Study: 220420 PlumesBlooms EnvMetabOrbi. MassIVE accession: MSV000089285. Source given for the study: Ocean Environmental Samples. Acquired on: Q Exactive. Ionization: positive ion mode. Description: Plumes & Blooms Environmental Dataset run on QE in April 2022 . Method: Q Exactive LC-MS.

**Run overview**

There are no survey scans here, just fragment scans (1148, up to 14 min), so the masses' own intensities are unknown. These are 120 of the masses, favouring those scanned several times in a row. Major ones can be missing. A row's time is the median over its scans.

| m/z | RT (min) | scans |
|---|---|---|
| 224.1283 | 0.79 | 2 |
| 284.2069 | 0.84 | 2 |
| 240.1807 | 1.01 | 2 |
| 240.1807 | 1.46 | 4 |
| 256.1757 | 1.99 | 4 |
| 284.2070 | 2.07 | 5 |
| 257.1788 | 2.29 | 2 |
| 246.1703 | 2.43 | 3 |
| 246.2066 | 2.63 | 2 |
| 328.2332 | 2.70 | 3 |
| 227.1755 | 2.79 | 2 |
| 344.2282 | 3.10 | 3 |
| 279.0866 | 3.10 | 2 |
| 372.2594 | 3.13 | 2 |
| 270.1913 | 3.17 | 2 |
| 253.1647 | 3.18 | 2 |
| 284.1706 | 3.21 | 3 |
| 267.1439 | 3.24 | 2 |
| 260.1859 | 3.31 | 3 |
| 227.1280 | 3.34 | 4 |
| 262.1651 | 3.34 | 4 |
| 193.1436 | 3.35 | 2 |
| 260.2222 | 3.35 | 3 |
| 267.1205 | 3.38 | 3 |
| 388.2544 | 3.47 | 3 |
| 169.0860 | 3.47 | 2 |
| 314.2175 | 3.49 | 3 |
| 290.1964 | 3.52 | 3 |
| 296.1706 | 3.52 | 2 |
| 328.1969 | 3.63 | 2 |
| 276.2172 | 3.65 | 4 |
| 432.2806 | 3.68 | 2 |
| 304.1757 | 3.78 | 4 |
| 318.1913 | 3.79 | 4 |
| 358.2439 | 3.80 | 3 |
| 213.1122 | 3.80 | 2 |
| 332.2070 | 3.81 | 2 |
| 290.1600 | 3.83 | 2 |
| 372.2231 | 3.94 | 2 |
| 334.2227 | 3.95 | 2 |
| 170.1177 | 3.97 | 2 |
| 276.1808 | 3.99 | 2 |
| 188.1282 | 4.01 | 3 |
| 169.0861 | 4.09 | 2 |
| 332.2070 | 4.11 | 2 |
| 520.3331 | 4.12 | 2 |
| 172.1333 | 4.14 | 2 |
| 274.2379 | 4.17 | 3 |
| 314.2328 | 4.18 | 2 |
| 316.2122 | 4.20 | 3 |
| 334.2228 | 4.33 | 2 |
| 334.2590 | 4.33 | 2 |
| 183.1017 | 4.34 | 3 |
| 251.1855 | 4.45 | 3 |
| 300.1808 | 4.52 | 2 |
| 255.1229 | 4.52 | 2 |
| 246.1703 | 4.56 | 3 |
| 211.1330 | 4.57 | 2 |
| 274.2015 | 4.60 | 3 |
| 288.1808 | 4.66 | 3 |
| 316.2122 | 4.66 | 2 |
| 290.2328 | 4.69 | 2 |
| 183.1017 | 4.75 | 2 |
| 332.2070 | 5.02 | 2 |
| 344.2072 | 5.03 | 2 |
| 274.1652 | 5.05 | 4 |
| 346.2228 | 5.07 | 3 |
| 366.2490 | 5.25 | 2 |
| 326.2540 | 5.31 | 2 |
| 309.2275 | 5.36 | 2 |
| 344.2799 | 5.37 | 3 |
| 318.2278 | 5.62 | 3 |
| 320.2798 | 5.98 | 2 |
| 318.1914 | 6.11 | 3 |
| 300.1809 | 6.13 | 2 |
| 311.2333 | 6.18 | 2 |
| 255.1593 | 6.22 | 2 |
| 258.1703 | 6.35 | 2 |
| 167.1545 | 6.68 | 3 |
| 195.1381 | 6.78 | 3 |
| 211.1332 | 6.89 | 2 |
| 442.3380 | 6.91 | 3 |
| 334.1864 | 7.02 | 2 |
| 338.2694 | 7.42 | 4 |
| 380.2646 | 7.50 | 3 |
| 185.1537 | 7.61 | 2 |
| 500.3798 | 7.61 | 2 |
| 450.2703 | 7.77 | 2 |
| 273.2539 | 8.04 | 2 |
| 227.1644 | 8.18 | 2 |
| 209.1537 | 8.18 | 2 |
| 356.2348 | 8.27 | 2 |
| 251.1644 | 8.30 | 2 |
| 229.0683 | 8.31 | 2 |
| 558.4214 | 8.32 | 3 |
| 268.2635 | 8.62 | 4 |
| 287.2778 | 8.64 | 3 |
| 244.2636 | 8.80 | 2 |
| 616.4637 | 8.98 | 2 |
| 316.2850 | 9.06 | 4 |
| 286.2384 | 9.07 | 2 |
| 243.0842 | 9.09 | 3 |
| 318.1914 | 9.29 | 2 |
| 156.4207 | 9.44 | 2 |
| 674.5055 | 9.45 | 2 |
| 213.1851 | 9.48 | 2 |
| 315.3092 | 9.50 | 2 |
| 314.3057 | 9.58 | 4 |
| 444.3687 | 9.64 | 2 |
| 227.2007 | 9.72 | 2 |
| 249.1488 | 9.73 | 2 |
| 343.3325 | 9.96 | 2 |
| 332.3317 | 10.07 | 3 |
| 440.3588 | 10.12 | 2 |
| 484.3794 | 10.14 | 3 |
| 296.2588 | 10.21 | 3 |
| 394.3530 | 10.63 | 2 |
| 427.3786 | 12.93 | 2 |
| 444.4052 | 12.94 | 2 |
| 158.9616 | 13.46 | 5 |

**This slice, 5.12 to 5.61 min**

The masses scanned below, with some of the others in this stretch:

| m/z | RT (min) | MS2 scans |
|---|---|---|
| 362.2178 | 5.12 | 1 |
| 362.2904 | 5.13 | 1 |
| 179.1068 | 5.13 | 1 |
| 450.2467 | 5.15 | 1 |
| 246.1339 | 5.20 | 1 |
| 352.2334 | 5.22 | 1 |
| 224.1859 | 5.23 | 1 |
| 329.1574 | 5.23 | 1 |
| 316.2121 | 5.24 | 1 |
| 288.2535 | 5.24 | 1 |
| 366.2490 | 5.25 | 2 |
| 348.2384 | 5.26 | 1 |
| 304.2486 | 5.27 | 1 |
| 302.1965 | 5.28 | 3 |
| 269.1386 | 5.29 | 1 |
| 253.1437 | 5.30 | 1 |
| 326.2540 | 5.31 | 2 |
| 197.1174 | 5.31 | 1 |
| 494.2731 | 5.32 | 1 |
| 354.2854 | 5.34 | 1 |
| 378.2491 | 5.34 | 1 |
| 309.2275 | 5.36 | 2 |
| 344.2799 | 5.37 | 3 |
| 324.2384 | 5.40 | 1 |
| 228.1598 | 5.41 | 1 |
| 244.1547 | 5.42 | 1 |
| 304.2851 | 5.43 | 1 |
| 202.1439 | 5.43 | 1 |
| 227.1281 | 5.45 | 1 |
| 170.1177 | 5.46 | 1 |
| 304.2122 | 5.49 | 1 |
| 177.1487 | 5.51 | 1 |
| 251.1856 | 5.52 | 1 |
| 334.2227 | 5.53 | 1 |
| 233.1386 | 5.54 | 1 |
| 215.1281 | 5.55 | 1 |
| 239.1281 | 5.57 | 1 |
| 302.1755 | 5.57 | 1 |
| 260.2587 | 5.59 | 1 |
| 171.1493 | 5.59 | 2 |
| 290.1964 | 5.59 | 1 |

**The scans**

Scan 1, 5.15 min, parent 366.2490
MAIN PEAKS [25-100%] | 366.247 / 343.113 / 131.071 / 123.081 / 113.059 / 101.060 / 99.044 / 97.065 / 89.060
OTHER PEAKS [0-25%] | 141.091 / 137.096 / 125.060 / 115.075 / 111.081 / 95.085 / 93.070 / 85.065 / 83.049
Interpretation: Ion C17H36NO7+, likely [M+NH4]+ of C17H32O7; structure open. Estimated probability 0.96.
Peak assignments:
- m/z 83.049 C5H7O+
- m/z 85.065 C5H9O+
- m/z 89.060 C4H9O2+
- m/z 93.070 C7H9+
- m/z 95.085 C7H11+
- m/z 97.065 C6H9O+
- m/z 99.044 C5H7O2+
- m/z 101.060 C5H9O2+
- m/z 111.081 C7H11O+
- m/z 113.059 C6H9O2+
- m/z 115.075 C6H11O2+
- m/z 125.060 C7H9O2+
- m/z 131.071 C6H11O3+
- m/z 137.096 C9H13O+
- m/z 141.091 C8H13O2+
- m/z 366.247 C17H36NO7+ precursor

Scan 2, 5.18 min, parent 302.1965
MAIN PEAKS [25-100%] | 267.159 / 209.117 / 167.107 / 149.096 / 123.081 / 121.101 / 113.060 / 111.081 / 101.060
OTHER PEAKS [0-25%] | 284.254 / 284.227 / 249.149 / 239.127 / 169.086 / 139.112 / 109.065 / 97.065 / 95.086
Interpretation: Ion C15H28NO5+, likely [M+NH4]+ of C15H24O5; structure open. Estimated probability 0.98.
Peak assignments:
- m/z 95.086 C7H11+
- m/z 97.065 C6H9O+
- m/z 101.060 C5H9O2+
- m/z 109.065 C7H9O+
- m/z 111.081 C7H11O+
- m/z 113.060 C6H9O2+
- m/z 121.101 C9H13+
- m/z 139.112 C9H15O+
- m/z 149.096 C10H13O+
- m/z 167.107 C10H15O2+
- m/z 169.086 C9H13O3+
- m/z 209.117 C12H17O3+
- m/z 239.127 C13H19O4+
- m/z 249.149 C15H21O3+ (2 H2O + NH3 lost)
- m/z 267.159 C15H23O4+ (H2O + NH3 lost)

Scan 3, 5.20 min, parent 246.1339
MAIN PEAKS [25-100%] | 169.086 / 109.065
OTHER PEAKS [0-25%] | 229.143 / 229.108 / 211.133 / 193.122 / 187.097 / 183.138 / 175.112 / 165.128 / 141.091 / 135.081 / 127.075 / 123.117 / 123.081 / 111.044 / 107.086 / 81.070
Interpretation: Ion C11H20NO5+, likely [M+NH4]+ of C11H16O5; structure open. Estimated probability 0.99.
Peak assignments:
- m/z 81.070 C6H9+
- m/z 107.086 C8H11+
- m/z 109.065 C7H9O+
- m/z 111.044 C6H7O2+
- m/z 123.117 C9H15+
- m/z 127.075 C7H11O2+
- m/z 135.081 C9H11O+
- m/z 141.091 C8H13O2+
- m/z 169.086 C9H13O3+ (C2H7NO2 lost)
- m/z 229.108 C11H17O5+ (NH3 lost)

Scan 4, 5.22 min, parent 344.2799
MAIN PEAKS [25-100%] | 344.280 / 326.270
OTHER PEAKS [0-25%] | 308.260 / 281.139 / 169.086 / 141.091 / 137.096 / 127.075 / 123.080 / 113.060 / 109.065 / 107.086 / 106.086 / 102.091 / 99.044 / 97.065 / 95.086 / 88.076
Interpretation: Composition C19H38NO4+; not identified further. Estimated probability 0.94.
Peak assignments:
- m/z 88.076 C4H10NO+
- m/z 95.086 C7H11+
- m/z 97.065 C6H9O+
- m/z 99.044 C5H7O2+
- m/z 102.091 C5H12NO+
- m/z 106.086 C4H12NO2+
- m/z 107.086 C8H11+
- m/z 109.065 C7H9O+
- m/z 113.060 C6H9O2+
- m/z 127.075 C7H11O2+
- m/z 137.096 C9H13O+
- m/z 141.091 C8H13O2+
- m/z 169.086 C9H13O3+
- m/z 308.260 C19H34NO2+ (2 H2O lost)
- m/z 326.270 C19H36NO3+ (H2O lost)
- m/z 344.280 C19H38NO4+ precursor

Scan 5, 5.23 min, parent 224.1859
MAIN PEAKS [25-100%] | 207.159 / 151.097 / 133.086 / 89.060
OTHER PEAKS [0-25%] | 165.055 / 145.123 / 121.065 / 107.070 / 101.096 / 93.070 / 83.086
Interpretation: C10H22O4, seen as [M+NH4]+; assigned to Triethylene glycol monobutyl ether, CCCCOCCOCCOCCO. Estimated probability 0.96. Class: Organooxygen compounds.
Ranked candidates for C10H22O4 [M+NH4]+:
- Triethylene glycol monobutyl ether, CCCCOCCOCCOCCO (0.96)
- none of these (0.04)
Peak assignments:
- m/z 83.086 C6H11+
- m/z 89.060 C4H9O2+ from *CCOCCO
- m/z 93.070 C7H9+
- m/z 101.096 C6H13O+ from *CCOCCCC
- m/z 145.123 C8H17O2+ from *CCOCCOCCCC
- m/z 151.097 C6H15O4+ from *OCCOCCOCCO
- m/z 207.159 C10H23O4+ (NH3 lost)

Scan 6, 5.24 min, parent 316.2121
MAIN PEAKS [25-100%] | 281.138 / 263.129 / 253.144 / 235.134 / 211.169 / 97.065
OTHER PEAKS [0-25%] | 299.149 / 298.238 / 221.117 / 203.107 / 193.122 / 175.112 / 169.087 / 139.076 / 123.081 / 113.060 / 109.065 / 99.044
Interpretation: Best ion formula, uncertain: C16H30NO5+. Estimated probability 0.58.
Peak assignments:
- m/z 97.065 C6H9O+
- m/z 99.044 C5H7O2+
- m/z 109.065 C7H9O+
- m/z 113.060 C6H9O2+
- m/z 139.076 C8H11O2+
- m/z 169.087 C9H13O3+
- m/z 203.107 C13H15O2+
- m/z 211.169 C13H23O2+
- m/z 221.117 C13H17O3+
- m/z 235.134 C14H19O3+
- m/z 253.144 C14H21O4+

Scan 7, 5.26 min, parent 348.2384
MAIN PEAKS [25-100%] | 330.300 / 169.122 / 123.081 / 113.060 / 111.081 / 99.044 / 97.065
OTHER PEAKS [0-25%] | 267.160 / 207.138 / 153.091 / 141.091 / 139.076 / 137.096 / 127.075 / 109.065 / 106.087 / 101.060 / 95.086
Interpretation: Best ion formula, uncertain: C17H34NO6+. Estimated probability 0.84.
Peak assignments:
- m/z 95.086 C7H11+
- m/z 97.065 C6H9O+
- m/z 99.044 C5H7O2+
- m/z 101.060 C5H9O2+
- m/z 109.065 C7H9O+
- m/z 111.081 C7H11O+
- m/z 113.060 C6H9O2+
- m/z 127.075 C7H11O2+
- m/z 137.096 C9H13O+
- m/z 139.076 C8H11O2+
- m/z 141.091 C8H13O2+
- m/z 153.091 C9H13O2+
- m/z 169.122 C10H17O2+
- m/z 267.160 C15H23O4+

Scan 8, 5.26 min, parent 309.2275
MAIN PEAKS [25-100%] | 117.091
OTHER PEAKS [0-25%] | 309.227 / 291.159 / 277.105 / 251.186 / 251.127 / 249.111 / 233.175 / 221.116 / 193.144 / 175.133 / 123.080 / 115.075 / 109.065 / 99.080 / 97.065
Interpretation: Ion C15H33O6+, likely [M+H]+ of C15H32O6; structure open. Estimated probability 0.96. Class: Organooxygen compounds.
Ranked candidates for C15H32O6 [M+H]+:
- PPG (5), CC(O)COC(C)COC(C)COC(C)COC(C)CO (0.19)
- OCCCOCCCOCCCOCCCOCCCO (0.10)
- CC(O)COCC(C)OC(C)COCC(C)OC(C)CO (0.08)
- CC(O)COC(C)COCC(C)OCC(C)OCC(C)O (0.05)
- CC(O)COCC(C)OCC(C)OCC(C)OCC(C)O (in silico) (0.03)
- none of these (0.55)
Peak assignments:
- m/z 97.065 C6H9O+
- m/z 99.080 C6H11O+
- m/z 115.075 C6H11O2+
- m/z 117.091 C6H13O2+
- m/z 175.133 C9H19O3+
- m/z 309.227 C15H33O6+ precursor

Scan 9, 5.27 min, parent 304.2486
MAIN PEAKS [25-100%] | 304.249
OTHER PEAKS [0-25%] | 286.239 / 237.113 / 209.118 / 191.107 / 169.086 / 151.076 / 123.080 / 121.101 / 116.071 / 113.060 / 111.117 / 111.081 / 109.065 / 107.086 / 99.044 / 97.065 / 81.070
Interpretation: Best ion formula, uncertain: C16H34NO4+. Estimated probability 0.57.
Peak assignments:
- m/z 81.070 C6H9+
- m/z 97.065 C6H9O+
- m/z 99.044 C5H7O2+
- m/z 107.086 C8H11+
- m/z 109.065 C7H9O+
- m/z 111.081 C7H11O+
- m/z 111.117 C8H15+
- m/z 113.060 C6H9O2+
- m/z 116.071 C5H10NO2+
- m/z 121.101 C9H13+
- m/z 151.076 C9H11O2+
- m/z 286.239 C16H32NO3+ (H2O lost)
- m/z 304.249 C16H34NO4+ precursor

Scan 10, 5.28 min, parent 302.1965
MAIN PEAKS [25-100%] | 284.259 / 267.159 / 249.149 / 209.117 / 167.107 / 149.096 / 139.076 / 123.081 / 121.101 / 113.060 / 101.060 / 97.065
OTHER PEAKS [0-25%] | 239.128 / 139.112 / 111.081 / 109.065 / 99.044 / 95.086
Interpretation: Ion C15H28NO5+, likely [M+NH4]+ of C15H24O5; structure open. Estimated probability 0.97.
Peak assignments:
- m/z 95.086 C7H11+
- m/z 97.065 C6H9O+
- m/z 99.044 C5H7O2+
- m/z 101.060 C5H9O2+
- m/z 109.065 C7H9O+
- m/z 111.081 C7H11O+
- m/z 113.060 C6H9O2+
- m/z 121.101 C9H13+
- m/z 139.076 C8H11O2+
- m/z 139.112 C9H15O+
- m/z 149.096 C10H13O+
- m/z 167.107 C10H15O2+
- m/z 209.117 C12H17O3+
- m/z 239.128 C13H19O4+
- m/z 249.149 C15H21O3+ (2 H2O + NH3 lost)
- m/z 267.159 C15H23O4+ (H2O + NH3 lost)

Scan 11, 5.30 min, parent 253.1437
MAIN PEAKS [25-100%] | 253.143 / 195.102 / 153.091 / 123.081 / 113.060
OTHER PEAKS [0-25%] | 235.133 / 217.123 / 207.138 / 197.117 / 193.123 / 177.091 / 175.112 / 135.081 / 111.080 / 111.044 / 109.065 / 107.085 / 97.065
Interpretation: Composition C14H21O4+; not identified further. Estimated probability 0.99.
Peak assignments:
- m/z 97.065 C6H9O+
- m/z 107.085 C8H11+
- m/z 109.065 C7H9O+
- m/z 111.044 C6H7O2+
- m/z 111.080 C7H11O+
- m/z 113.060 C6H9O2+
- m/z 135.081 C9H11O+
- m/z 153.091 C9H13O2+
- m/z 175.112 C12H15O+ (C2H6O3 lost)
- m/z 177.091 C11H13O2+ (C3H8O2 lost)
- m/z 193.123 C12H17O2+ (C2H4O2 lost)
- m/z 195.102 C11H15O3+ (C3H6O lost)
- m/z 197.117 C11H17O3+ (C3H4O lost)
- m/z 207.138 C13H19O2+ (CH2O2 lost)
- m/z 217.123 C14H17O2+ (2 H2O lost)
- m/z 235.133 C14H19O3+ (H2O lost)
- m/z 253.143 C14H21O4+ precursor

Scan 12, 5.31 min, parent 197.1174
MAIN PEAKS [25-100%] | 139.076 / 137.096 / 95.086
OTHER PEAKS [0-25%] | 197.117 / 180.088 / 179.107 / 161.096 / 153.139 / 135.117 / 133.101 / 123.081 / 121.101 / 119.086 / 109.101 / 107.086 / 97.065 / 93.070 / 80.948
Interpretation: Composition C11H17O3+; not identified further. Estimated probability 1.00.
Peak assignments:
- m/z 93.070 C7H9+
- m/z 95.086 C7H11+
- m/z 97.065 C6H9O+
- m/z 107.086 C8H11+ (C3H6O3 lost)
- m/z 109.101 C8H13+ (C3H4O3 lost)
- m/z 119.086 C9H11+ (C2H6O3 lost)
- m/z 133.101 C10H13+ (CH2O2 + H2O lost)
- m/z 135.117 C10H15+ (CH2O3 lost)
- m/z 137.096 C9H13O+ (C2H4O2 lost)
- m/z 139.076 C8H11O2+ (C3H6O lost)
- m/z 161.096 C11H13O+ (2 H2O lost)
- m/z 179.107 C11H15O2+ (H2O lost)
- m/z 197.117 C11H17O3+ precursor

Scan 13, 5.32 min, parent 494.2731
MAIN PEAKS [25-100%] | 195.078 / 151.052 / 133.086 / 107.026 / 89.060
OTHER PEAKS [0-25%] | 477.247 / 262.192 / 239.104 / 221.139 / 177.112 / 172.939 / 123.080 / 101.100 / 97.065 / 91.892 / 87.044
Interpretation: Tentatively OCCOCCOCCOCCOCCOCCOCCOCCOCCOCCCl (C20H41ClO10, [M+NH4]+). Estimated probability 0.67. Class: Organooxygen compounds.
Ranked candidates for C20H41ClO10 [M+NH4]+:
- OCCOCCOCCOCCOCCOCCOCCOCCOCCOCCCl (0.67)
- none of these (0.33)
Peak assignments:
- m/z 87.044 C4H7O2+
- m/z 89.060 C4H9O2+
- m/z 97.065 C6H9O+
- m/z 107.026 C4H8ClO+
- m/z 133.086 C6H13O3+
- m/z 151.052 C6H12ClO2+
- m/z 177.112 C8H17O4+
- m/z 195.078 C8H16ClO3+
- m/z 221.139 C10H21O5+
- m/z 477.247 C20H42ClO10+ (NH3 lost)

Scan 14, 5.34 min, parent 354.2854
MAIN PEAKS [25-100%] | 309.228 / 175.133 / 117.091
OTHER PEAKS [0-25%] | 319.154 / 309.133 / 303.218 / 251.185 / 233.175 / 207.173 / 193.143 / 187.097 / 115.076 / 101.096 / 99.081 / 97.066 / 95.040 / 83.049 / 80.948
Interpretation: Ion C17H40NO6+, likely [M+NH4]+ of C17H36O6; structure open. Estimated probability 0.96. Class: Organooxygen compounds.
Ranked candidates for C17H36O6 [M+NH4]+:
- CCOCC(C)OCC(C)OCC(C)OCC(C)OCC(C)O (0.43)
- CCOC(C)COC(C)COC(C)COC(C)COC(C)CO (0.11)
- CCOCCCOCCCOCCCOCCCOCCCO (in silico) (0.03)
- none of these (0.43)
Peak assignments:
- m/z 99.081 C6H11O+
- m/z 115.076 C6H11O2+
- m/z 117.091 C6H13O2+
- m/z 175.133 C9H19O3+
- m/z 187.097 C9H15O4+
- m/z 193.143 C9H21O4+
- m/z 251.185 C12H27O5+
- m/z 309.228 C15H33O6+ (C2H7N lost)

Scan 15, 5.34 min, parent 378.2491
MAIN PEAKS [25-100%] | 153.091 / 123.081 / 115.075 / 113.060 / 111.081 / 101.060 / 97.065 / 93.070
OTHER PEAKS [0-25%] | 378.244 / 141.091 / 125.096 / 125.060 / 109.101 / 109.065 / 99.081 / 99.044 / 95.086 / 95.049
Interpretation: Ion C18H36NO7+, likely [M+NH4]+ of C18H32O7; structure open. Estimated probability 0.73.
Peak assignments:
- m/z 93.070 C7H9+
- m/z 95.049 C6H7O+
- m/z 95.086 C7H11+
- m/z 97.065 C6H9O+
- m/z 99.044 C5H7O2+
- m/z 99.081 C6H11O+
- m/z 101.060 C5H9O2+
- m/z 109.065 C7H9O+
- m/z 109.101 C8H13+
- m/z 111.081 C7H11O+
- m/z 113.060 C6H9O2+
- m/z 115.075 C6H11O2+
- m/z 125.060 C7H9O2+
- m/z 125.096 C8H13O+
- m/z 141.091 C8H13O2+
- m/z 153.091 C9H13O2+

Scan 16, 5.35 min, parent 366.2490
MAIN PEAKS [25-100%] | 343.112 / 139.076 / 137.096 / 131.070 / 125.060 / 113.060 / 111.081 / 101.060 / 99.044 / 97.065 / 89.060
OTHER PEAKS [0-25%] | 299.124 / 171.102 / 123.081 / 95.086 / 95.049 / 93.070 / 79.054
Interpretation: Ion C17H36NO7+, likely [M+NH4]+ of C17H32O7; structure open. Estimated probability 0.95.
Peak assignments:
- m/z 79.054 C6H7+
- m/z 89.060 C4H9O2+
- m/z 93.070 C7H9+
- m/z 95.049 C6H7O+
- m/z 95.086 C7H11+
- m/z 97.065 C6H9O+
- m/z 99.044 C5H7O2+
- m/z 101.060 C5H9O2+
- m/z 111.081 C7H11O+
- m/z 113.060 C6H9O2+
- m/z 125.060 C7H9O2+
- m/z 131.070 C6H11O3+
- m/z 137.096 C9H13O+
- m/z 139.076 C8H11O2+
- m/z 171.102 C9H15O3+

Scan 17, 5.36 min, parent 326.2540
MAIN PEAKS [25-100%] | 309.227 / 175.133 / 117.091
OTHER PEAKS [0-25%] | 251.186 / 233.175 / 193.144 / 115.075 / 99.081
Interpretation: Comes out with scan 8, and the two masses fit one molecule, C15H32O6, as [M+H]+ there and [M+NH4]+ here. Tentatively PPG (5), CC(O)COC(C)COC(C)COC(C)COC(C)CO or a related isomer (C15H32O6, [M+NH4]+). Estimated probability 0.57. Class: Organooxygen compounds.
Ranked candidates for C15H32O6 [M+NH4]+:
- PPG (5), CC(O)COC(C)COC(C)COC(C)COC(C)CO (0.33)
- OCCCOCCCOCCCOCCCOCCCO (0.22)
- CC(O)COCC(C)OCC(C)OCC(C)OCC(C)O (in silico) (0.06)
- CC(O)COC(C)COCC(C)OCC(C)OCC(C)O (0.04)
- CC(O)COCC(C)OC(C)COCC(C)OC(C)CO (0.03)
- none of these (0.32)
Peak assignments:
- m/z 99.081 C6H11O+
- m/z 115.075 C6H11O2+
- m/z 117.091 C6H13O2+
- m/z 175.133 C9H19O3+
- m/z 193.144 C9H21O4+
- m/z 233.175 C12H25O4+
- m/z 251.186 C12H27O5+ (C3H9NO lost)
- m/z 309.227 C15H33O6+ (NH3 lost)

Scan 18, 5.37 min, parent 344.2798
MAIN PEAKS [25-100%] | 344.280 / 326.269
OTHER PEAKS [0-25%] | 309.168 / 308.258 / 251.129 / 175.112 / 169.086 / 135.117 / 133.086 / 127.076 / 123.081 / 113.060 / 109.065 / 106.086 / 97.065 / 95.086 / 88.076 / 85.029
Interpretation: Composition C19H38NO4+; not identified further. Estimated probability 0.95.
Peak assignments:
- m/z 85.029 C4H5O2+
- m/z 88.076 C4H10NO+
- m/z 95.086 C7H11+
- m/z 97.065 C6H9O+
- m/z 106.086 C4H12NO2+
- m/z 109.065 C7H9O+
- m/z 113.060 C6H9O2+
- m/z 127.076 C7H11O2+
- m/z 135.117 C10H15+
- m/z 169.086 C9H13O3+
- m/z 175.112 C12H15O+
- m/z 308.258 C19H34NO2+ (2 H2O lost)
- m/z 326.269 C19H36NO3+ (H2O lost)
- m/z 344.280 C19H38NO4+ precursor

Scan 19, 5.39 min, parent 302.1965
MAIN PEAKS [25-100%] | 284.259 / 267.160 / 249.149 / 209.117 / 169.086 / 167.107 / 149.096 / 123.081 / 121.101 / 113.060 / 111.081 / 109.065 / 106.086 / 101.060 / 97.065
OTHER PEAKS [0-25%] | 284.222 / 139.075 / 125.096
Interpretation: Composition C15H28NO5+; not identified further. Estimated probability 1.00.
Peak assignments:
- m/z 97.065 C6H9O+
- m/z 101.060 C5H9O2+
- m/z 109.065 C7H9O+
- m/z 111.081 C7H11O+
- m/z 113.060 C6H9O2+
- m/z 121.101 C9H13+
- m/z 125.096 C8H13O+
- m/z 139.075 C8H11O2+
- m/z 149.096 C10H13O+
- m/z 167.107 C10H15O2+
- m/z 169.086 C9H13O3+
- m/z 209.117 C12H17O3+
- m/z 249.149 C15H21O3+ (2 H2O + NH3 lost)
- m/z 267.160 C15H23O4+ (H2O + NH3 lost)

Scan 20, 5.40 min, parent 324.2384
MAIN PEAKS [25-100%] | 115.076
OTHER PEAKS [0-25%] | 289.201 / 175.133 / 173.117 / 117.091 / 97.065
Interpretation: Ion C15H34NO6+, likely [M+NH4]+ of C15H30O6; structure open. Estimated probability 0.99.
Peak assignments:
- m/z 97.065 C6H9O+
- m/z 115.076 C6H11O2+
- m/z 117.091 C6H13O2+
- m/z 173.117 C9H17O3+
- m/z 175.133 C9H19O3+

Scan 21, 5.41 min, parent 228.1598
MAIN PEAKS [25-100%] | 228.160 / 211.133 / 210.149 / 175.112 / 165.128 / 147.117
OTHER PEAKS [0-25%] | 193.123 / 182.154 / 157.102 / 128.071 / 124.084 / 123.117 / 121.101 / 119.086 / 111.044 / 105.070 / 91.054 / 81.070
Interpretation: Composition C12H22NO3+; not identified further. Estimated probability 1.00.
Peak assignments:
- m/z 81.070 C6H9+
- m/z 91.054 C7H7+
- m/z 105.070 C8H9+
- m/z 111.044 C6H7O2+
- m/z 119.086 C9H11+
- m/z 121.101 C9H13+
- m/z 123.117 C9H15+
- m/z 128.071 C6H10NO2+
- m/z 147.117 C11H15+
- m/z 157.102 C12H13+
- m/z 165.128 C11H17O+ (CH5NO2 lost)
- m/z 175.112 C12H15O+ (2 H2O + NH3 lost)
- m/z 182.154 C11H20NO+ (CH2O2 lost)
- m/z 193.123 C12H17O2+ (H2O + NH3 lost)
- m/z 210.149 C12H20NO2+ (H2O lost)
- m/z 211.133 C12H19O3+ (NH3 lost)
- m/z 228.160 C12H22NO3+ precursor

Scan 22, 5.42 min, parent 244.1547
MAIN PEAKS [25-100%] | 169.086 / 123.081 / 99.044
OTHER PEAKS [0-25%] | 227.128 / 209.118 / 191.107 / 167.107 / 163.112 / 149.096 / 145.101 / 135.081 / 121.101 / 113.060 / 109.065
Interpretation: Composition C12H22NO4+; not identified further. Estimated probability 1.00.
Peak assignments:
- m/z 99.044 C5H7O2+
- m/z 109.065 C7H9O+
- m/z 121.101 C9H13+
- m/z 149.096 C10H13O+
- m/z 163.112 C11H15O+
- m/z 167.107 C10H15O2+ (C2H7NO2 lost)
- m/z 169.086 C9H13O3+ (C3H9NO lost)
- m/z 191.107 C12H15O2+ (2 H2O + NH3 lost)
- m/z 209.118 C12H17O3+ (H2O + NH3 lost)
- m/z 227.128 C12H19O4+ (NH3 lost)

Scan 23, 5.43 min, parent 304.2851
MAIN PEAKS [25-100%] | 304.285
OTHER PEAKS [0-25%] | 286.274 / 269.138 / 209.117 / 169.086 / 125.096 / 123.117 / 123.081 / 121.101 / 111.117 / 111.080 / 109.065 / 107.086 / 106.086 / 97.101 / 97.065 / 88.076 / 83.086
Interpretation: Ion C17H38NO3+, likely [M+H]+ of C17H37NO3; structure open. Estimated probability 0.87. Class: Organonitrogen compounds.
Ranked candidates for C17H37NO3 [M+H]+:
- CCCCCCCCCCCC(O)CN(CCO)CCO (in silico) (0.14)
- CCCCCCCCCC(O)CCCN(CCO)CCO (in silico) (0.03)
- none of these (0.83)
Peak assignments:
- m/z 83.086 C6H11+
- m/z 88.076 C4H10NO+
- m/z 97.065 C6H9O+
- m/z 97.101 C7H13+
- m/z 106.086 C4H12NO2+
- m/z 107.086 C8H11+
- m/z 109.065 C7H9O+
- m/z 111.080 C7H11O+
- m/z 111.117 C8H15+
- m/z 121.101 C9H13+
- m/z 125.096 C8H13O+
- m/z 286.274 C17H36NO2+ (H2O lost)
- m/z 304.285 C17H38NO3+ precursor

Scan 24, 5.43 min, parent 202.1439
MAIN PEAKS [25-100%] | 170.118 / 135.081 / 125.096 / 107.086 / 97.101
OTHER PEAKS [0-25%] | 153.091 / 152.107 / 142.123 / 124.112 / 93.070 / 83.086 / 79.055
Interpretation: Ion C10H20NO3+, likely [M+H]+ of C10H19NO3; structure open. Estimated probability 0.99.
Ranked candidates for C10H19NO3 [M+H]+:
- methyl 9-amino-9-oxononanoate, COC(=O)CCCCCCCC(N)=O (0.42)
- 10-amino-10-oxodecanoic acid, NC(=O)CCCCCCCCC(=O)O (0.03)
- 8-amino-3,6-dimethyl-8-oxooctanoic acid, CC(CCC(C)CC(=O)O)CC(N)=O (0.03)
- none of these (0.52)
Peak assignments:
- m/z 79.055 C6H7+
- m/z 83.086 C6H11+
- m/z 93.070 C7H9+
- m/z 97.101 C7H13+
- m/z 107.086 C8H11+
- m/z 124.112 C8H14N+ (C2H6O3 lost)
- m/z 125.096 C8H13O+ (C2H7NO2 lost)
- m/z 135.081 C9H11O+
- m/z 142.123 C8H16NO+ (C2H4O2 lost)
- m/z 152.107 C9H14NO+
- m/z 153.091 C9H13O2+
- m/z 170.118 C9H16NO2+ (CH4O lost)

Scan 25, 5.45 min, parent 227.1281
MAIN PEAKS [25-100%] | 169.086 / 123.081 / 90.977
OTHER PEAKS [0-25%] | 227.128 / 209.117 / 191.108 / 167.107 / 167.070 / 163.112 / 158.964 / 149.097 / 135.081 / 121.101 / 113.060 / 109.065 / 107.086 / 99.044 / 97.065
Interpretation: Ion C12H19O4+, likely [M+H]+ of C12H18O4; structure open. Estimated probability 0.83.
Peak assignments:
- m/z 97.065 C6H9O+
- m/z 99.044 C5H7O2+
- m/z 107.086 C8H11+
- m/z 109.065 C7H9O+
- m/z 113.060 C6H9O2+
- m/z 121.101 C9H13+
- m/z 135.081 C9H11O+ (C3H8O3 lost)
- m/z 149.097 C10H13O+ (C2H6O3 lost)
- m/z 163.112 C11H15O+ (CH2O2 + H2O lost)
- m/z 167.070 C9H11O3+ (C3H8O lost)
- m/z 167.107 C10H15O2+ (C2H4O2 lost)
- m/z 169.086 C9H13O3+ (C3H6O lost)
- m/z 191.108 C12H15O2+ (2 H2O lost)
- m/z 209.117 C12H17O3+ (H2O lost)
- m/z 227.128 C12H19O4+ precursor

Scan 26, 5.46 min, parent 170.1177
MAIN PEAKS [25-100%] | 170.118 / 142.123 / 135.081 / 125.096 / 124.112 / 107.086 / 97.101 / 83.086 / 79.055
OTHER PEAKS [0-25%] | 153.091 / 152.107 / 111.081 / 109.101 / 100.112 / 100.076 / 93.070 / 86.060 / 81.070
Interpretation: Composition C9H16NO2+; not identified further. Possibly formed in the source. Estimated probability 1.00.
Peak assignments:
- m/z 79.055 C6H7+ (C3H9NO2 lost)
- m/z 81.070 C6H9+ (C3H7NO2 lost)
- m/z 83.086 C6H11+ (C3H5NO2 lost)
- m/z 86.060 C4H8NO+ (C5H8O lost)
- m/z 93.070 C7H9+ (C2H7NO2 lost)
- m/z 97.101 C7H13+ (C2H3NO2 lost)
- m/z 100.076 C5H10NO+ (C4H6O lost)
- m/z 100.112 C6H14N+ (C3H2O2 lost)
- m/z 107.086 C8H11+ (CH5NO2 lost)
- m/z 109.101 C8H13+ (CH3NO2 lost)
- m/z 111.081 C7H11O+ (C2H5NO lost)
- m/z 124.112 C8H14N+ (CH2O2 lost)
- m/z 125.096 C8H13O+ (CH3NO lost)
- m/z 135.081 C9H11O+ (H2O + NH3 lost)
- m/z 142.123 C8H16NO+ (CO lost)
- m/z 152.107 C9H14NO+ (H2O lost)
- m/z 153.091 C9H13O2+ (NH3 lost)
- m/z 170.118 C9H16NO2+ precursor

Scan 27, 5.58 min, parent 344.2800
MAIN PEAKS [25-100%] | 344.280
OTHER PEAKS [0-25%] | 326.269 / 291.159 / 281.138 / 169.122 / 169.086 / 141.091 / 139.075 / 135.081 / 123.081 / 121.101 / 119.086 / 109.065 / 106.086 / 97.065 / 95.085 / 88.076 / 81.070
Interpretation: Composition C19H38NO4+; not identified further. Estimated probability 0.95.
Peak assignments:
- m/z 81.070 C6H9+
- m/z 88.076 C4H10NO+
- m/z 95.085 C7H11+
- m/z 97.065 C6H9O+
- m/z 106.086 C4H12NO2+
- m/z 109.065 C7H9O+
- m/z 119.086 C9H11+
- m/z 121.101 C9H13+
- m/z 135.081 C9H11O+
- m/z 139.075 C8H11O2+
- m/z 141.091 C8H13O2+
- m/z 169.086 C9H13O3+
- m/z 169.122 C10H17O2+
- m/z 326.269 C19H36NO3+ (H2O lost)
- m/z 344.280 C19H38NO4+ precursor

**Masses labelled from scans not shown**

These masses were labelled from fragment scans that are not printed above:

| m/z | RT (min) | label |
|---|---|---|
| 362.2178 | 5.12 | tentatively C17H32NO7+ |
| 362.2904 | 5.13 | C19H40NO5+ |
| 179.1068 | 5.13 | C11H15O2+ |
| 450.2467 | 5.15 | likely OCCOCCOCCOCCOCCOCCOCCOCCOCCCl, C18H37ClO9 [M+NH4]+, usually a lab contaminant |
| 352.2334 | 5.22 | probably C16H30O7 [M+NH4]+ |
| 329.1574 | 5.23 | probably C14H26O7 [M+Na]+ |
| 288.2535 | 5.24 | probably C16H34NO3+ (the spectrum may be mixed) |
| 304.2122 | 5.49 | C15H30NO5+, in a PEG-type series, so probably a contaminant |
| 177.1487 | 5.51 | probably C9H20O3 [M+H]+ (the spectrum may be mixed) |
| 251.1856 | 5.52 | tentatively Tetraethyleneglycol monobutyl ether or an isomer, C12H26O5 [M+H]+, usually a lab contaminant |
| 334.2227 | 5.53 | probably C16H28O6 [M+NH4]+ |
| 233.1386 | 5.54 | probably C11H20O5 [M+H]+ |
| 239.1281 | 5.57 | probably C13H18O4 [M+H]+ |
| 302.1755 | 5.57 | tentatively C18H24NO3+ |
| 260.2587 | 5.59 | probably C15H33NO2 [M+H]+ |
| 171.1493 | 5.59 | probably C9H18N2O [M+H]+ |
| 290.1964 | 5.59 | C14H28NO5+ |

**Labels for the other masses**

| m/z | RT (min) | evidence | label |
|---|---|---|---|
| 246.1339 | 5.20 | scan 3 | probably C11H16O5 [M+NH4]+ |
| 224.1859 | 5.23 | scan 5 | Triethylene glycol monobutyl ether, C10H22O4 [M+NH4]+, usually a lab contaminant |
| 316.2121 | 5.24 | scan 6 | tentatively C16H30NO5+ |
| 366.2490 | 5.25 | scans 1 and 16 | probably C17H32O7 [M+NH4]+ |
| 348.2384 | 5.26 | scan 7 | tentatively C17H34NO6+, in a PEG-type series, so probably a contaminant |
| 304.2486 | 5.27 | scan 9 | tentatively C16H34NO4+ |
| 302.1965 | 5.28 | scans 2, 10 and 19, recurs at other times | probably C15H24O5 [M+NH4]+ (perhaps background, or a peak's tail) |
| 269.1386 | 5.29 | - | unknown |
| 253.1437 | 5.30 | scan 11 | C14H21O4+ |
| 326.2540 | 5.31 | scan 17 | tentatively PPG (5) or an isomer, C15H32O6 [M+NH4]+, usually a lab contaminant |
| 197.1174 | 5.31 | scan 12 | C11H17O3+ |
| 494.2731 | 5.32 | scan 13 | tentatively OCCOCCOCCOCCOCCOCCOCCOCCOCCOCCCl, C20H41ClO10 [M+NH4]+, usually a lab contaminant |
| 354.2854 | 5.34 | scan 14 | probably C17H36O6 [M+NH4]+ |
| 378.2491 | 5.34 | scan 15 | probably C18H32O7 [M+NH4]+ |
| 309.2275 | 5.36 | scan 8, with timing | probably [M+H]+ of the molecule that gives 326.2540 (tentatively PPG (5) or an isomer), usually a lab contaminant |
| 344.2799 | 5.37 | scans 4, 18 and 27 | C19H38NO4+ |
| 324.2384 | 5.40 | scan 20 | probably C15H30O6 [M+NH4]+ |
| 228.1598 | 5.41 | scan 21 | C12H22NO3+ |
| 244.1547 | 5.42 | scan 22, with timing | probably [M+NH4]+ of the molecule that gives 227.1281 (C12H18O4) |
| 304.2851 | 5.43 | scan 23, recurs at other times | probably C17H37NO3 [M+H]+ (perhaps background, or a peak's tail) |
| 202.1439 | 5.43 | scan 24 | probably C10H19NO3 [M+H]+ |
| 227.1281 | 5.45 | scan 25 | probably C12H18O4 [M+H]+ |
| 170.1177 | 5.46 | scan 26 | C9H16NO2+ |
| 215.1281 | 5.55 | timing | probably [M+H-H2O]+ of the molecule that gives 233.1386 (C11H20O5) |

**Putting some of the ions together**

- At 5.31 min, 2 masses probably come from one molecule, tentatively PPG (5) or an isomer (C15H32O6), usually a lab contaminant: 326.2540 [M+NH4]+ and 309.2275 [M+H]+.
- At 5.45 min, 2 masses probably come from one molecule, C12H18O4: 227.1281 [M+H]+ and 244.1547 [M+NH4]+.
- At 5.54 min, 2 masses probably come from one molecule, C11H20O5: 233.1386 [M+H]+ and 215.1281 [M+H-H2O]+.